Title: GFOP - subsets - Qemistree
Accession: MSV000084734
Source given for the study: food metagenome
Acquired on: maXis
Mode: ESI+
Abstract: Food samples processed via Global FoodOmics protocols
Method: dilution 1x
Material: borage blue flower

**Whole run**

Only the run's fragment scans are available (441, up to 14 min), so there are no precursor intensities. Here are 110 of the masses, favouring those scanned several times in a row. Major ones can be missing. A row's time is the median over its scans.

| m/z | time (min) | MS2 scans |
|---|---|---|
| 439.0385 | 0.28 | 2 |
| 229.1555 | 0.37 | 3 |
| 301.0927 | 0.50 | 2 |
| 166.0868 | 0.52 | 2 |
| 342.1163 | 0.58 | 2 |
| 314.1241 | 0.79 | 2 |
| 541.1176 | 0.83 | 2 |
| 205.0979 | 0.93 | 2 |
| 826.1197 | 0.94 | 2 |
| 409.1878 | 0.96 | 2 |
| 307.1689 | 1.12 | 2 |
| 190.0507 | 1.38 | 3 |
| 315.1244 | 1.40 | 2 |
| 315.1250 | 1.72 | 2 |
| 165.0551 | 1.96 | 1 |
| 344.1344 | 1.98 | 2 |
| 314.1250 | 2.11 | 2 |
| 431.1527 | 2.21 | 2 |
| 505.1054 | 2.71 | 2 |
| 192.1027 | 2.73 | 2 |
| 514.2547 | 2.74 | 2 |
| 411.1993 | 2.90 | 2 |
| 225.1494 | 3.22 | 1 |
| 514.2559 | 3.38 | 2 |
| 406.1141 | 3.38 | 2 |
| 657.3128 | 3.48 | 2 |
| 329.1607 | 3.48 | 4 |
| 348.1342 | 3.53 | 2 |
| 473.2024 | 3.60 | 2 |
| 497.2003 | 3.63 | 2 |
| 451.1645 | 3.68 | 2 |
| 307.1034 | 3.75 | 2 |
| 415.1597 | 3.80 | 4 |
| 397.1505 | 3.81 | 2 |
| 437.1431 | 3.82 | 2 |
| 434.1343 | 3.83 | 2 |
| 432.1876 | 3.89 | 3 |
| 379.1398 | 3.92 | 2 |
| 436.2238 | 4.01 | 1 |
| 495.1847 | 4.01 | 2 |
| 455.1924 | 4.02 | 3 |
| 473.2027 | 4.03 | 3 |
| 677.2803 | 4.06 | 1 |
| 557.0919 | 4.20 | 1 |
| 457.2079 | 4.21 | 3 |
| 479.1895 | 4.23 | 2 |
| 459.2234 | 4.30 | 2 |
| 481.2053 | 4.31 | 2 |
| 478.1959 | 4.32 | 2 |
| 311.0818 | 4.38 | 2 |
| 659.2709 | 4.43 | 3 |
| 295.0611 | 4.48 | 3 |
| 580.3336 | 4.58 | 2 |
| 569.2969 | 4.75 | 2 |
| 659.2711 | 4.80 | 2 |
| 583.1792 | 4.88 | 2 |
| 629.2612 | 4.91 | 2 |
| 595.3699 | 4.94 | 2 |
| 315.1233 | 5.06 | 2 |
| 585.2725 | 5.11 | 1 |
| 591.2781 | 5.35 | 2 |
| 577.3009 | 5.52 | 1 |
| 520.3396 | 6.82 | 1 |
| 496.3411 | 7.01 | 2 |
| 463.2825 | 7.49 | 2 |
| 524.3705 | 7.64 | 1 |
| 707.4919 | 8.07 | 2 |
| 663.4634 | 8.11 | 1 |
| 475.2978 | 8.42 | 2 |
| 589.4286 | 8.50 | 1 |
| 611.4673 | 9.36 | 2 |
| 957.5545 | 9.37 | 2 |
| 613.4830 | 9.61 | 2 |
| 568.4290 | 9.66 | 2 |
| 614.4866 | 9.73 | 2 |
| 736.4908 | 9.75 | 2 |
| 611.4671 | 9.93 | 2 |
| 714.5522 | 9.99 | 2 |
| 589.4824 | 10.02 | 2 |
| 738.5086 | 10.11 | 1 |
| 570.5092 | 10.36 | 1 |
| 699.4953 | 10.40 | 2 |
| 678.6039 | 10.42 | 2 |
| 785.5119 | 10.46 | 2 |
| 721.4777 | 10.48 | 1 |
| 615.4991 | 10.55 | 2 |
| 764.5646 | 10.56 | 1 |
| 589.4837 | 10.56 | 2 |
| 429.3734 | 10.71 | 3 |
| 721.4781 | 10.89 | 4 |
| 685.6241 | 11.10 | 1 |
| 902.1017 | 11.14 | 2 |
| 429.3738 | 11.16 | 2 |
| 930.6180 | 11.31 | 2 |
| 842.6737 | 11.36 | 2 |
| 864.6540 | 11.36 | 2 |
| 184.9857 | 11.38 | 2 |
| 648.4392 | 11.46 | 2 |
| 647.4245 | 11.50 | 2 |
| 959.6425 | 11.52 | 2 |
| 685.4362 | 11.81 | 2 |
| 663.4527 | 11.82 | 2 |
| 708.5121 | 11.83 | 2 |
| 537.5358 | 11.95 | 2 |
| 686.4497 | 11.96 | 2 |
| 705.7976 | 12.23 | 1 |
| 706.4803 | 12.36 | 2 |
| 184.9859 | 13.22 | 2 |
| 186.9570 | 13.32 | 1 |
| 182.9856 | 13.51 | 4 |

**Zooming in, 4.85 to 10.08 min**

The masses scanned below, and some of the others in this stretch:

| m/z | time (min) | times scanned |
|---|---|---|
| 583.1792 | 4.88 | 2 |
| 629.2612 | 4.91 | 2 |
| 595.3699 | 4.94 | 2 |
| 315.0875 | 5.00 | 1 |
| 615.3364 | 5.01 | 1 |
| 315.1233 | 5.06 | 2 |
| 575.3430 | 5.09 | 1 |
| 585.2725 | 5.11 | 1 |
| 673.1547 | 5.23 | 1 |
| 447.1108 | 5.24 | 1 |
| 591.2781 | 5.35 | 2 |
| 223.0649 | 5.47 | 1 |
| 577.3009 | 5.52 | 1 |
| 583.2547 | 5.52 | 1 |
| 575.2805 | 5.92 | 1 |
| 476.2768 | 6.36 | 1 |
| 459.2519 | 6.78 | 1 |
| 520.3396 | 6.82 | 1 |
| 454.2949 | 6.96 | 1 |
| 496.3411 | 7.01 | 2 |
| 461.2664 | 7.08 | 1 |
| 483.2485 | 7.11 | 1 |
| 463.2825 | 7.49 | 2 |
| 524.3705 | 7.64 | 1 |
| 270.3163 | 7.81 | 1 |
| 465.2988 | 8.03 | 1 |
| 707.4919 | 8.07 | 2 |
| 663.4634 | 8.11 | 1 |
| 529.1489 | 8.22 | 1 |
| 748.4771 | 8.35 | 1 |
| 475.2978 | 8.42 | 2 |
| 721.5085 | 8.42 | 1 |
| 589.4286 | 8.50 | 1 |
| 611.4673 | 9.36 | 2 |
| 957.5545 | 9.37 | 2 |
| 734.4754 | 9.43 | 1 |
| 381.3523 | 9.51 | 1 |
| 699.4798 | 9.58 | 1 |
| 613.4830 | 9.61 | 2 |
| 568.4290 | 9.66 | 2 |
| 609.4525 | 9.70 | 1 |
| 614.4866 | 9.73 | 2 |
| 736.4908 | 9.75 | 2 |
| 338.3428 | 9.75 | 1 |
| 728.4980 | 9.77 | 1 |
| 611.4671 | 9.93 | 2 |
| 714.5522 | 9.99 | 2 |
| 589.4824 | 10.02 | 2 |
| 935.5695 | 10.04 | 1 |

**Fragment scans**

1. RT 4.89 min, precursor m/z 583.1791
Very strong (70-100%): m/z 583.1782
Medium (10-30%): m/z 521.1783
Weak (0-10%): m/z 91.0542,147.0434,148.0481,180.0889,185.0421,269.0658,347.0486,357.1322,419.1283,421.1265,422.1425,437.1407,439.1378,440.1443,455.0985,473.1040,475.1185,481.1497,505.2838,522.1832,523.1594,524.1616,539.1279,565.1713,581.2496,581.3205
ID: Formula C25H21F3N10O4 ([M+H]+), rings plus double bonds: 19. No structure assigned.
Annotated peaks:
- 583.1782 C25H22F3N10O4+ (precursor)
- 565.1713 C25H20F3N10O3+
- 523.1594 C23H18F3N10O2+
- 521.1783 C24H20F3N10O+
- 475.1185 C21H13F2N10O2+
- 473.1040 C18H12F3N10O3+
- 91.0542 C7H7+

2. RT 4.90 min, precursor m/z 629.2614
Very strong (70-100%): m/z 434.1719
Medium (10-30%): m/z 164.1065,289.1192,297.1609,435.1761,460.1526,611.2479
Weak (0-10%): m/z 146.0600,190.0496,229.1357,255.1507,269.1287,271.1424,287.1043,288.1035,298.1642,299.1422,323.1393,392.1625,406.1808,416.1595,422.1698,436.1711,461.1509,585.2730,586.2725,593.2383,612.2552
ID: Likely formula C34H36N4O8 ([M+H]+, ion C34H37N4O8+). Estimated probability 0.84.
Annotated peaks:
- 585.2730 C33H37N4O6+
- 460.1526 C25H22N3O6+
- 434.1719 C24H24N3O5+
- 392.1625 C22H22N3O4+
- 323.1393 C19H19N2O3+
- 297.1609 C18H21N2O2+
- 289.1192 C15H17N2O4+
- 287.1043 C15H15N2O4+
- 269.1287 C16H17N2O2+
- 255.1507 C16H19N2O+
- 164.1065 C8H12N4+•
- 146.0600 C9H8NO+

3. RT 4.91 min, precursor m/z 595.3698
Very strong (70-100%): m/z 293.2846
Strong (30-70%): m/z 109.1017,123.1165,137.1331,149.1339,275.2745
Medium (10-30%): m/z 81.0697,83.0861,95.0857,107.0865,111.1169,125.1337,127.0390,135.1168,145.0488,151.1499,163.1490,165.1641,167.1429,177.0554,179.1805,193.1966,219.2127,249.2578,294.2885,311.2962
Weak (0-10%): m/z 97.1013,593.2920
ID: Ion formula probably C29H55O12+. Estimated probability 0.50.
Annotated peaks:
- 311.2962 C20H39O2+
- 293.2846 C20H37O+
- 275.2745 C20H35+
- 249.2578 C18H33+
- 193.1966 C14H25+
- 179.1805 C13H23+
- 177.0554 C10H9O3+
- 167.1429 C11H19O+
- 165.1641 C12H21+
- 163.1490 C12H19+
- 149.1339 C11H17+
- 137.1331 C10H17+
- 135.1168 C10H15+
- 127.0390 C6H7O3+
- 125.1337 C9H17+
- 123.1165 C9H15+
- 111.1169 C8H15+
- 109.1017 C8H13+
- 107.0865 C8H11+
- 97.1013 C7H13+
- 95.0857 C7H11+
- 83.0861 C6H11+
- 81.0697 C6H9+

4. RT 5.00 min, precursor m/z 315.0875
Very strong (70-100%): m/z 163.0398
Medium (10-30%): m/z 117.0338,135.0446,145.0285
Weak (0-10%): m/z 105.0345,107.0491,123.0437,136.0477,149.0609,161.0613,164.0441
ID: Likely formula C17H14O6 ([M+H]+, ion C17H15O6+). Estimated probability 0.82.
Annotated peaks:
- 163.0398 C9H7O3+
- 149.0609 C9H9O2+
- 145.0285 C9H5O2+
- 135.0446 C8H7O2+
- 117.0338 C8H5O+
Candidates for C17H14O6 [M+H]+, with the chance of each:
- 3,4-Dihydroxycinnamoyl-(Z)-2-(3,4-dihydroxyphenyl)ethenol, O=C(C=Cc1ccc(O)c(O)c1)OC=Cc1ccc(O)c(O)c1: 27%
- O=C(C=Cc1ccc(O)c(O)c1)Cc1ccc(O)cc1C(=O)O: 6%
- O=C(C=Cc1ccc(O)c(O)c1)OC=Cc1cc(O)cc(O)c1: 4%
- none of these: 63%

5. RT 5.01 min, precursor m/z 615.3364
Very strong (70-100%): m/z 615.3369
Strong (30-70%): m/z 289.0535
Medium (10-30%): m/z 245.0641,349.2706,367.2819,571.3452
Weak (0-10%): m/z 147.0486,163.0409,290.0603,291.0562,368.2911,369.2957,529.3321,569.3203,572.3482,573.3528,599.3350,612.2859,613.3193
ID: Likely formula C29H52O12 ([M+Na]+, ion C29H52NaO12+). Estimated probability 0.88.
Annotated peaks:
- 615.3369 C29H52NaO12+ (precursor)
- 571.3452 C28H52NaO10+
- 367.2819 C20H40NaO4+
- 289.0535 C9H14NaO9+
- 245.0641 C8H14NaO7+

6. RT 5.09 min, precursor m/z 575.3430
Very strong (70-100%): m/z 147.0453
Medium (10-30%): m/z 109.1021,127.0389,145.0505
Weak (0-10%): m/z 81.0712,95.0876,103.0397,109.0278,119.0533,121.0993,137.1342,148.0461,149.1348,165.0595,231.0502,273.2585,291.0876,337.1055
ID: Fragments with one fitting formula: 109.1021 C8H13+, 103.0397 C4H7O3+. No formula scored well. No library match.

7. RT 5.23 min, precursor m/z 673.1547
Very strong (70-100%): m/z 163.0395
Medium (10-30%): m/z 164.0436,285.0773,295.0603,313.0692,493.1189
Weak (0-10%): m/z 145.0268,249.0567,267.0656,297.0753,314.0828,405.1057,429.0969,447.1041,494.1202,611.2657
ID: Likely formula C35H28O14 ([M+H]+, ion C35H29O14+). Estimated probability 0.91.
Annotated peaks:
- 429.0969 C25H17O7+
- 295.0603 C17H11O5+
- 285.0773 C16H13O5+
- 267.0656 C16H11O4+
- 249.0567 C16H9O3+
- 163.0395 C9H7O3+
Candidates for C35H28O14 [M+H]+, with the chance of each:
- O=C(C=Cc1ccc(O)c(O)c1)OC(Cc1ccc(O)c2c1C(C(=O)OC=Cc1ccc(O)c(O)c1)C(c1ccc(O)c(O)c1)O2)C(=O)O (in silico): 11%
- none of these: 89%

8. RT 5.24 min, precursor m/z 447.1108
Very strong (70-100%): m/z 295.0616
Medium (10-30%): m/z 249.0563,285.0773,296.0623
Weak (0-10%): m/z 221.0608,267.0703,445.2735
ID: Tentative formulas, best first: C25H19O8+, score 0.16. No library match.

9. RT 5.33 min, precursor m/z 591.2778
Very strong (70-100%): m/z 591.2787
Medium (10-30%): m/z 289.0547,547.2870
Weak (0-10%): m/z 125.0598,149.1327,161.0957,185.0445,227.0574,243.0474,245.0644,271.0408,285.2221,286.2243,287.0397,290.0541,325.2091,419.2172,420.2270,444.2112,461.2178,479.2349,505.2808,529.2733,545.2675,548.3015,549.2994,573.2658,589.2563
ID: The ion is C29H44NaO11+. Estimated probability 0.93. Class: Prenol lipids.
Annotated peaks:
- 591.2787 C29H44NaO11+ (precursor)
- 289.0547 C9H14NaO9+
- 245.0644 C8H14NaO7+
- 243.0474 C8H12NaO7+
- 185.0445 C8H9O5+
- 149.1327 C11H17+
- 125.0598 C7H9O2+

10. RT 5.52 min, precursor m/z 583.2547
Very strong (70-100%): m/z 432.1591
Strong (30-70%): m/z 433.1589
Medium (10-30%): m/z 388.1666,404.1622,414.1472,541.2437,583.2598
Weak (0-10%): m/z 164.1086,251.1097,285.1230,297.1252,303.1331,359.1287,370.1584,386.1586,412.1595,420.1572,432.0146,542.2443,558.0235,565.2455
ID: Ion C26H32FN10O5+; neutral C26H31FN10O5, RDBE 16; structure open.
Annotated peaks:
- 583.2598 C26H32FN10O5+ (precursor)
- 565.2455 C26H30FN10O4+
- 541.2437 C24H30FN10O4+

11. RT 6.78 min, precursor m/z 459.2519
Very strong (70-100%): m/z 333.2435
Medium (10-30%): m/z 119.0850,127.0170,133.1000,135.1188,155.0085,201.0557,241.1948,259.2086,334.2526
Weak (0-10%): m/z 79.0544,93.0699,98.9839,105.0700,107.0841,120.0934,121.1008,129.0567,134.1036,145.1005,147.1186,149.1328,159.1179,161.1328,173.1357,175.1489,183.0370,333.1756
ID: Fragments with one fitting formula: 161.1328 C12H17+, 149.1328 C11H17+, 105.0700 C8H9+, 93.0699 C7H9+. No formula scored well. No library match.

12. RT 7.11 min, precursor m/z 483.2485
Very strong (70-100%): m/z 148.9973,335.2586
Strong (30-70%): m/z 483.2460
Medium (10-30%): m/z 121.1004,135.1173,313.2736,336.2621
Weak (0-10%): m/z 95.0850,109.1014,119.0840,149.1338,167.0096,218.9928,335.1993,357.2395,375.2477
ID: Likely formula C23H41O7P ([M+Na]+, ion C23H41NaO7P+). Estimated probability 0.98.
Annotated peaks:
- 483.2460 C23H41NaO7P+ (precursor)
- 335.2586 C21H35O3+
- 313.2736 C19H37O3+
- 167.0096 C2H9NaO5P+
- 149.1338 C11H17+
- 148.9973 C2H7NaO4P+
- 135.1173 C10H15+
- 109.1014 C8H13+
- 95.0850 C7H11+
Candidates for C23H41O7P [M+Na]+, with the chance of each:
- CCC=CCC=CCC=CCCCCCCCC(=O)OCC(O)COP(=O)(O)OCC: 43%
- CCC=CCC=CCC=CCCCCCCCC(=O)OC(CO)COP(=O)(O)OCC (in silico): 3%
- none of these: 54%

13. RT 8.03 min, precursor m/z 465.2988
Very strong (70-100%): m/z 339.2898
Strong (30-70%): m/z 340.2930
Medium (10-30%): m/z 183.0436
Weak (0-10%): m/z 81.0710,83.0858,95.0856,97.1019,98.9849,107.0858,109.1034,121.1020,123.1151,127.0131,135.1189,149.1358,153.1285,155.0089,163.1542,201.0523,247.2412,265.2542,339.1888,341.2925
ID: Likely formula C23H45O7P ([M+H]+, ion C23H46O7P+). Estimated probability 0.99.
Annotated peaks:
- 339.2898 C21H39O3+
- 265.2542 C18H33O+
- 121.1020 C9H13+
- 98.9849 H4O4P+
- 95.0856 C7H11+
- 83.0858 C6H11+
Candidates for C23H45O7P [M+H]+, with the chance of each:
- CCCCCCCCC=CCCCCCCCC(=O)OCC(O)COP(=O)(O)OCC: 48%
- CCCCCCCCC=CCCCCCCCC(=O)OCC(O)COP(=O)(OC)OC: 19%
- none of these: 33%

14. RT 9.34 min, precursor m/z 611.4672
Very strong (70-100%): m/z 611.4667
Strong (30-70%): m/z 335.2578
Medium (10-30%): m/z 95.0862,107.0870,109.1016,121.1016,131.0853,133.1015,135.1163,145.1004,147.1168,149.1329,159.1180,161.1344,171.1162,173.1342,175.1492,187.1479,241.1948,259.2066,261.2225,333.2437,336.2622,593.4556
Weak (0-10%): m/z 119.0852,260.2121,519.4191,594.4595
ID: The ion is C39H63O5+. Estimated probability 0.99.
Annotated peaks:
- 611.4667 C39H63O5+ (precursor)
- 335.2578 C21H35O3+
- 333.2437 C21H33O3+
- 261.2225 C18H29O+
- 259.2066 C18H27O+
- 175.1492 C13H19+
- 159.1180 C12H15+
- 149.1329 C11H17+
- 147.1168 C11H15+
- 133.1015 C10H13+
- 131.0853 C10H11+
- 121.1016 C9H13+
- 119.0852 C9H11+
- 109.1016 C8H13+
- 95.0862 C7H11+

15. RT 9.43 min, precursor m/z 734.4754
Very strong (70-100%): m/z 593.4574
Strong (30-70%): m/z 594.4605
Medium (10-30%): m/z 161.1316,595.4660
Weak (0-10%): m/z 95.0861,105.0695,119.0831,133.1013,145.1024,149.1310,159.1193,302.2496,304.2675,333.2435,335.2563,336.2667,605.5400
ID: Lipid: PE 36:7 (C41H68NO8P, [M+H]+).
Annotated peaks:
- 333.2435 C21H33O3+
- 302.2496 C20H32NO+

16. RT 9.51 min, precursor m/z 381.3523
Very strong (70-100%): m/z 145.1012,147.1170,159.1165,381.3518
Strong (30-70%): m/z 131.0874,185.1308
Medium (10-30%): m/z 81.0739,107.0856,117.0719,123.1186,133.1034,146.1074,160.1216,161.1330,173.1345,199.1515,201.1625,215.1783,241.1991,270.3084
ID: Fragments with one fitting formula: 161.1330 C12H17+, 147.1170 C11H15+, 145.1012 C11H13+, 107.0856 C8H11+. No formula scored well. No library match.

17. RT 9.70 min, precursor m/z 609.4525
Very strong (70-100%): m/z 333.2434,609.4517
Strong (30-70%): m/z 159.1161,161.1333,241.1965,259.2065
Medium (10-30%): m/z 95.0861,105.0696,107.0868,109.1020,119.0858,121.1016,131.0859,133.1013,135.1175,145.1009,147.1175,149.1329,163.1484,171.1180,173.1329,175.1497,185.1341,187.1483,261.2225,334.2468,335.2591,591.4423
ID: Ion formula probably C39H61O5+.
Annotated peaks:
- 609.4517 C39H61O5+ (precursor)
- 591.4423 C39H59O4+
- 335.2591 C21H35O3+
- 333.2434 C21H33O3+
- 261.2225 C18H29O+
- 259.2065 C18H27O+
- 241.1965 C18H25+
- 187.1483 C14H19+
- 185.1341 C14H17+
- 175.1497 C13H19+
- 173.1329 C13H17+
- 171.1180 C13H15+
- 163.1484 C12H19+
- 161.1333 C12H17+
- 149.1329 C11H17+
- 147.1175 C11H15+
- 145.1009 C11H13+
- 135.1175 C10H15+
- 133.1013 C10H13+
- 131.0859 C10H11+
- 121.1016 C9H13+
- 119.0858 C9H11+
- 109.1020 C8H13+
- 107.0868 C8H11+
- 105.0696 C8H9+
- 95.0861 C7H11+

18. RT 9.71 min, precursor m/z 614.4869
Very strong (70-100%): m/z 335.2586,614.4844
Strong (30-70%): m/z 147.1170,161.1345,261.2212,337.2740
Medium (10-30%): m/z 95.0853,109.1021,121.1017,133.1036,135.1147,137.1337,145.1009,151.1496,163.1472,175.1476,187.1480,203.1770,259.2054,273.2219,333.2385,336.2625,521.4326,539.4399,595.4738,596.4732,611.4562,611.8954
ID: Ion formula probably C39H65O5+.

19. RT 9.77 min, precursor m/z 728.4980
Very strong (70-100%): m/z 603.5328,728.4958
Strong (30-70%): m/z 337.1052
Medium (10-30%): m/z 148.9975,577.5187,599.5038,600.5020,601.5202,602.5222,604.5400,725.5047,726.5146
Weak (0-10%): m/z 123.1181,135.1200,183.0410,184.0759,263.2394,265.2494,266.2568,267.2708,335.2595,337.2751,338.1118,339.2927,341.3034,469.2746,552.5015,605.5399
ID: No formula scored well. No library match.

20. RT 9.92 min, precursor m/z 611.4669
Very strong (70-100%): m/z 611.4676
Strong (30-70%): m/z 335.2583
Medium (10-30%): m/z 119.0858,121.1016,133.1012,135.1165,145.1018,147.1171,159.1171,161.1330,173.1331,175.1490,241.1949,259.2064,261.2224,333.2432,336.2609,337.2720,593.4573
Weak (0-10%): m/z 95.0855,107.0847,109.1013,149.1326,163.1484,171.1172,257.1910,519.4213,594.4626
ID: The ion is C39H63O5+. Estimated probability 0.99.
Annotated peaks:
- 611.4676 C39H63O5+ (precursor)
- 593.4573 C39H61O4+
- 519.4213 C36H55O2+
- 335.2583 C21H35O3+
- 333.2432 C21H33O3+
- 261.2224 C18H29O+
- 259.2064 C18H27O+
- 257.1910 C18H25O+
- 241.1949 C18H25+
- 175.1490 C13H19+
- 173.1331 C13H17+
- 171.1172 C13H15+
- 163.1484 C12H19+
- 161.1330 C12H17+
- 159.1171 C12H15+
- 149.1326 C11H17+
- 147.1171 C11H15+
- 145.1018 C11H13+
- 135.1165 C10H15+
- 133.1012 C10H13+
- 121.1016 C9H13+
- 119.0858 C9H11+
- 109.1013 C8H13+
- 95.0855 C7H11+

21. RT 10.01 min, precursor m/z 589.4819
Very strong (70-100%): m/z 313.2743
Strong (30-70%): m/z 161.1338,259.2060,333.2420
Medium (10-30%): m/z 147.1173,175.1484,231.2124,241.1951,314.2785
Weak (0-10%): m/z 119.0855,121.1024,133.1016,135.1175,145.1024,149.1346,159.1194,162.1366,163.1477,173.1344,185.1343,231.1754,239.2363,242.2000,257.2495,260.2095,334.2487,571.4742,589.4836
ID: Likely formula C37H64O5 ([M+H]+, ion C37H65O5+). Estimated probability 0.99.
Annotated peaks:
- 589.4836 C37H65O5+ (precursor)
- 571.4742 C37H63O4+
- 313.2743 C19H37O3+
- 259.2060 C18H27O+
- 257.2495 C16H33O2+
- 241.1951 C18H25+
- 231.2124 C17H27+
- 231.1754 C16H23O+
- 175.1484 C13H19+
- 161.1338 C12H17+
- 147.1173 C11H15+
- 145.1024 C11H13+
- 135.1175 C10H15+
- 133.1016 C10H13+
- 121.1024 C9H13+
- 119.0855 C9H11+

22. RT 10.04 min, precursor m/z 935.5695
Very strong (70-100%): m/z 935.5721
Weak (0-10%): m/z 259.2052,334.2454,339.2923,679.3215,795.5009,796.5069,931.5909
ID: Ion formula probably C51H84O13P+. A better scan would help confirm this.

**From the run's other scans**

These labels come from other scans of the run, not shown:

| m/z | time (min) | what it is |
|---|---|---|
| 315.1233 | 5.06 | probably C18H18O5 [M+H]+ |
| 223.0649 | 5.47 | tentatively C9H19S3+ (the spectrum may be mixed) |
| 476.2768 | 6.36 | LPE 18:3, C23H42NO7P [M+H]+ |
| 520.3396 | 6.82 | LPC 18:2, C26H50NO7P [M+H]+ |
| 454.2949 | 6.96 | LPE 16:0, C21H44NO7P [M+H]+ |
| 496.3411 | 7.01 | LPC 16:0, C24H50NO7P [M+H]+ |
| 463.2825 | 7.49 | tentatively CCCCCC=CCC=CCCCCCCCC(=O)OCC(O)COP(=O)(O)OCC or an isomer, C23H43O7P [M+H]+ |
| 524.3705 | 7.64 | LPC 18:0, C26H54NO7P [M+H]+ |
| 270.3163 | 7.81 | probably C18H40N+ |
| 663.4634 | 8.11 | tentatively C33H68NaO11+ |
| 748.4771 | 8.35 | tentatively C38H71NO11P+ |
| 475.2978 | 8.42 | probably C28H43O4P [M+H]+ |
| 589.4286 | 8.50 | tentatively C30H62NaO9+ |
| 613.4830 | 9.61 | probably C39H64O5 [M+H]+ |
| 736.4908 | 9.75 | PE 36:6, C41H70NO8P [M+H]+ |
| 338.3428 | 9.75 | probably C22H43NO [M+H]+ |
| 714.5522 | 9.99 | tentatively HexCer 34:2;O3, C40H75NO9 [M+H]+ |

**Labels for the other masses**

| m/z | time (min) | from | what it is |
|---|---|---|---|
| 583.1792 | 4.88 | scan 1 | probably C25H21F3N10O4 [M+H]+ |
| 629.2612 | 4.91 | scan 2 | probably C34H36N4O8 [M+H]+ |
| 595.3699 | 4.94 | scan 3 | tentatively C29H55O12+ |
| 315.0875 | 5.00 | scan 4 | probably C17H14O6 [M+H]+ |
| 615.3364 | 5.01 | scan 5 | probably C29H52O12 [M+Na]+ |
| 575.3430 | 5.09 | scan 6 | unassigned |
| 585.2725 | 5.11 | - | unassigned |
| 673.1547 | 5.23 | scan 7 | probably C35H28O14 [M+H]+ |
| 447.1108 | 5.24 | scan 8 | unassigned |
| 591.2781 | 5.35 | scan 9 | C29H44NaO11+ |
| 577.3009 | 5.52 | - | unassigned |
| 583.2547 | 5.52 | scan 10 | C26H32FN10O5+ |
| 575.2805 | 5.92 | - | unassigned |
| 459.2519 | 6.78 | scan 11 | unassigned |
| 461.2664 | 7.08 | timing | probably [M+H]+ of the molecule that gives 483.2485 (C23H41O7P) |
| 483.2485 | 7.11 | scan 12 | probably C23H41O7P [M+Na]+ |
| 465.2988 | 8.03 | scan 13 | probably C23H45O7P [M+H]+ |
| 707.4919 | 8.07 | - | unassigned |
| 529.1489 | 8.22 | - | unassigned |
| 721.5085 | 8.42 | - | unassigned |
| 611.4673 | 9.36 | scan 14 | C39H63O5+ |
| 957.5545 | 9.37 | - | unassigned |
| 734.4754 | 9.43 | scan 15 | PE 36:7, C41H68NO8P [M+H]+ |
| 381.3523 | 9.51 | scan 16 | unassigned |
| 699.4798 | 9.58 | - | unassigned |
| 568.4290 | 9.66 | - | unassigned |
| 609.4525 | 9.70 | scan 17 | tentatively C39H61O5+ |
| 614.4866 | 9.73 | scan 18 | perhaps an isotope peak of C39H65O5+ |
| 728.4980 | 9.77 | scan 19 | unassigned |
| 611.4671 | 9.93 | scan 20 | C39H63O5+ |
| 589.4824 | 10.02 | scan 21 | probably C37H64O5 [M+H]+ |
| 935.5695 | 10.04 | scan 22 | tentatively C51H84O13P+ |

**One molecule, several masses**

- At 7.11 min, 2 masses probably come from one molecule, C23H41O7P: 483.2485 [M+Na]+ and 461.2664 [M+H]+.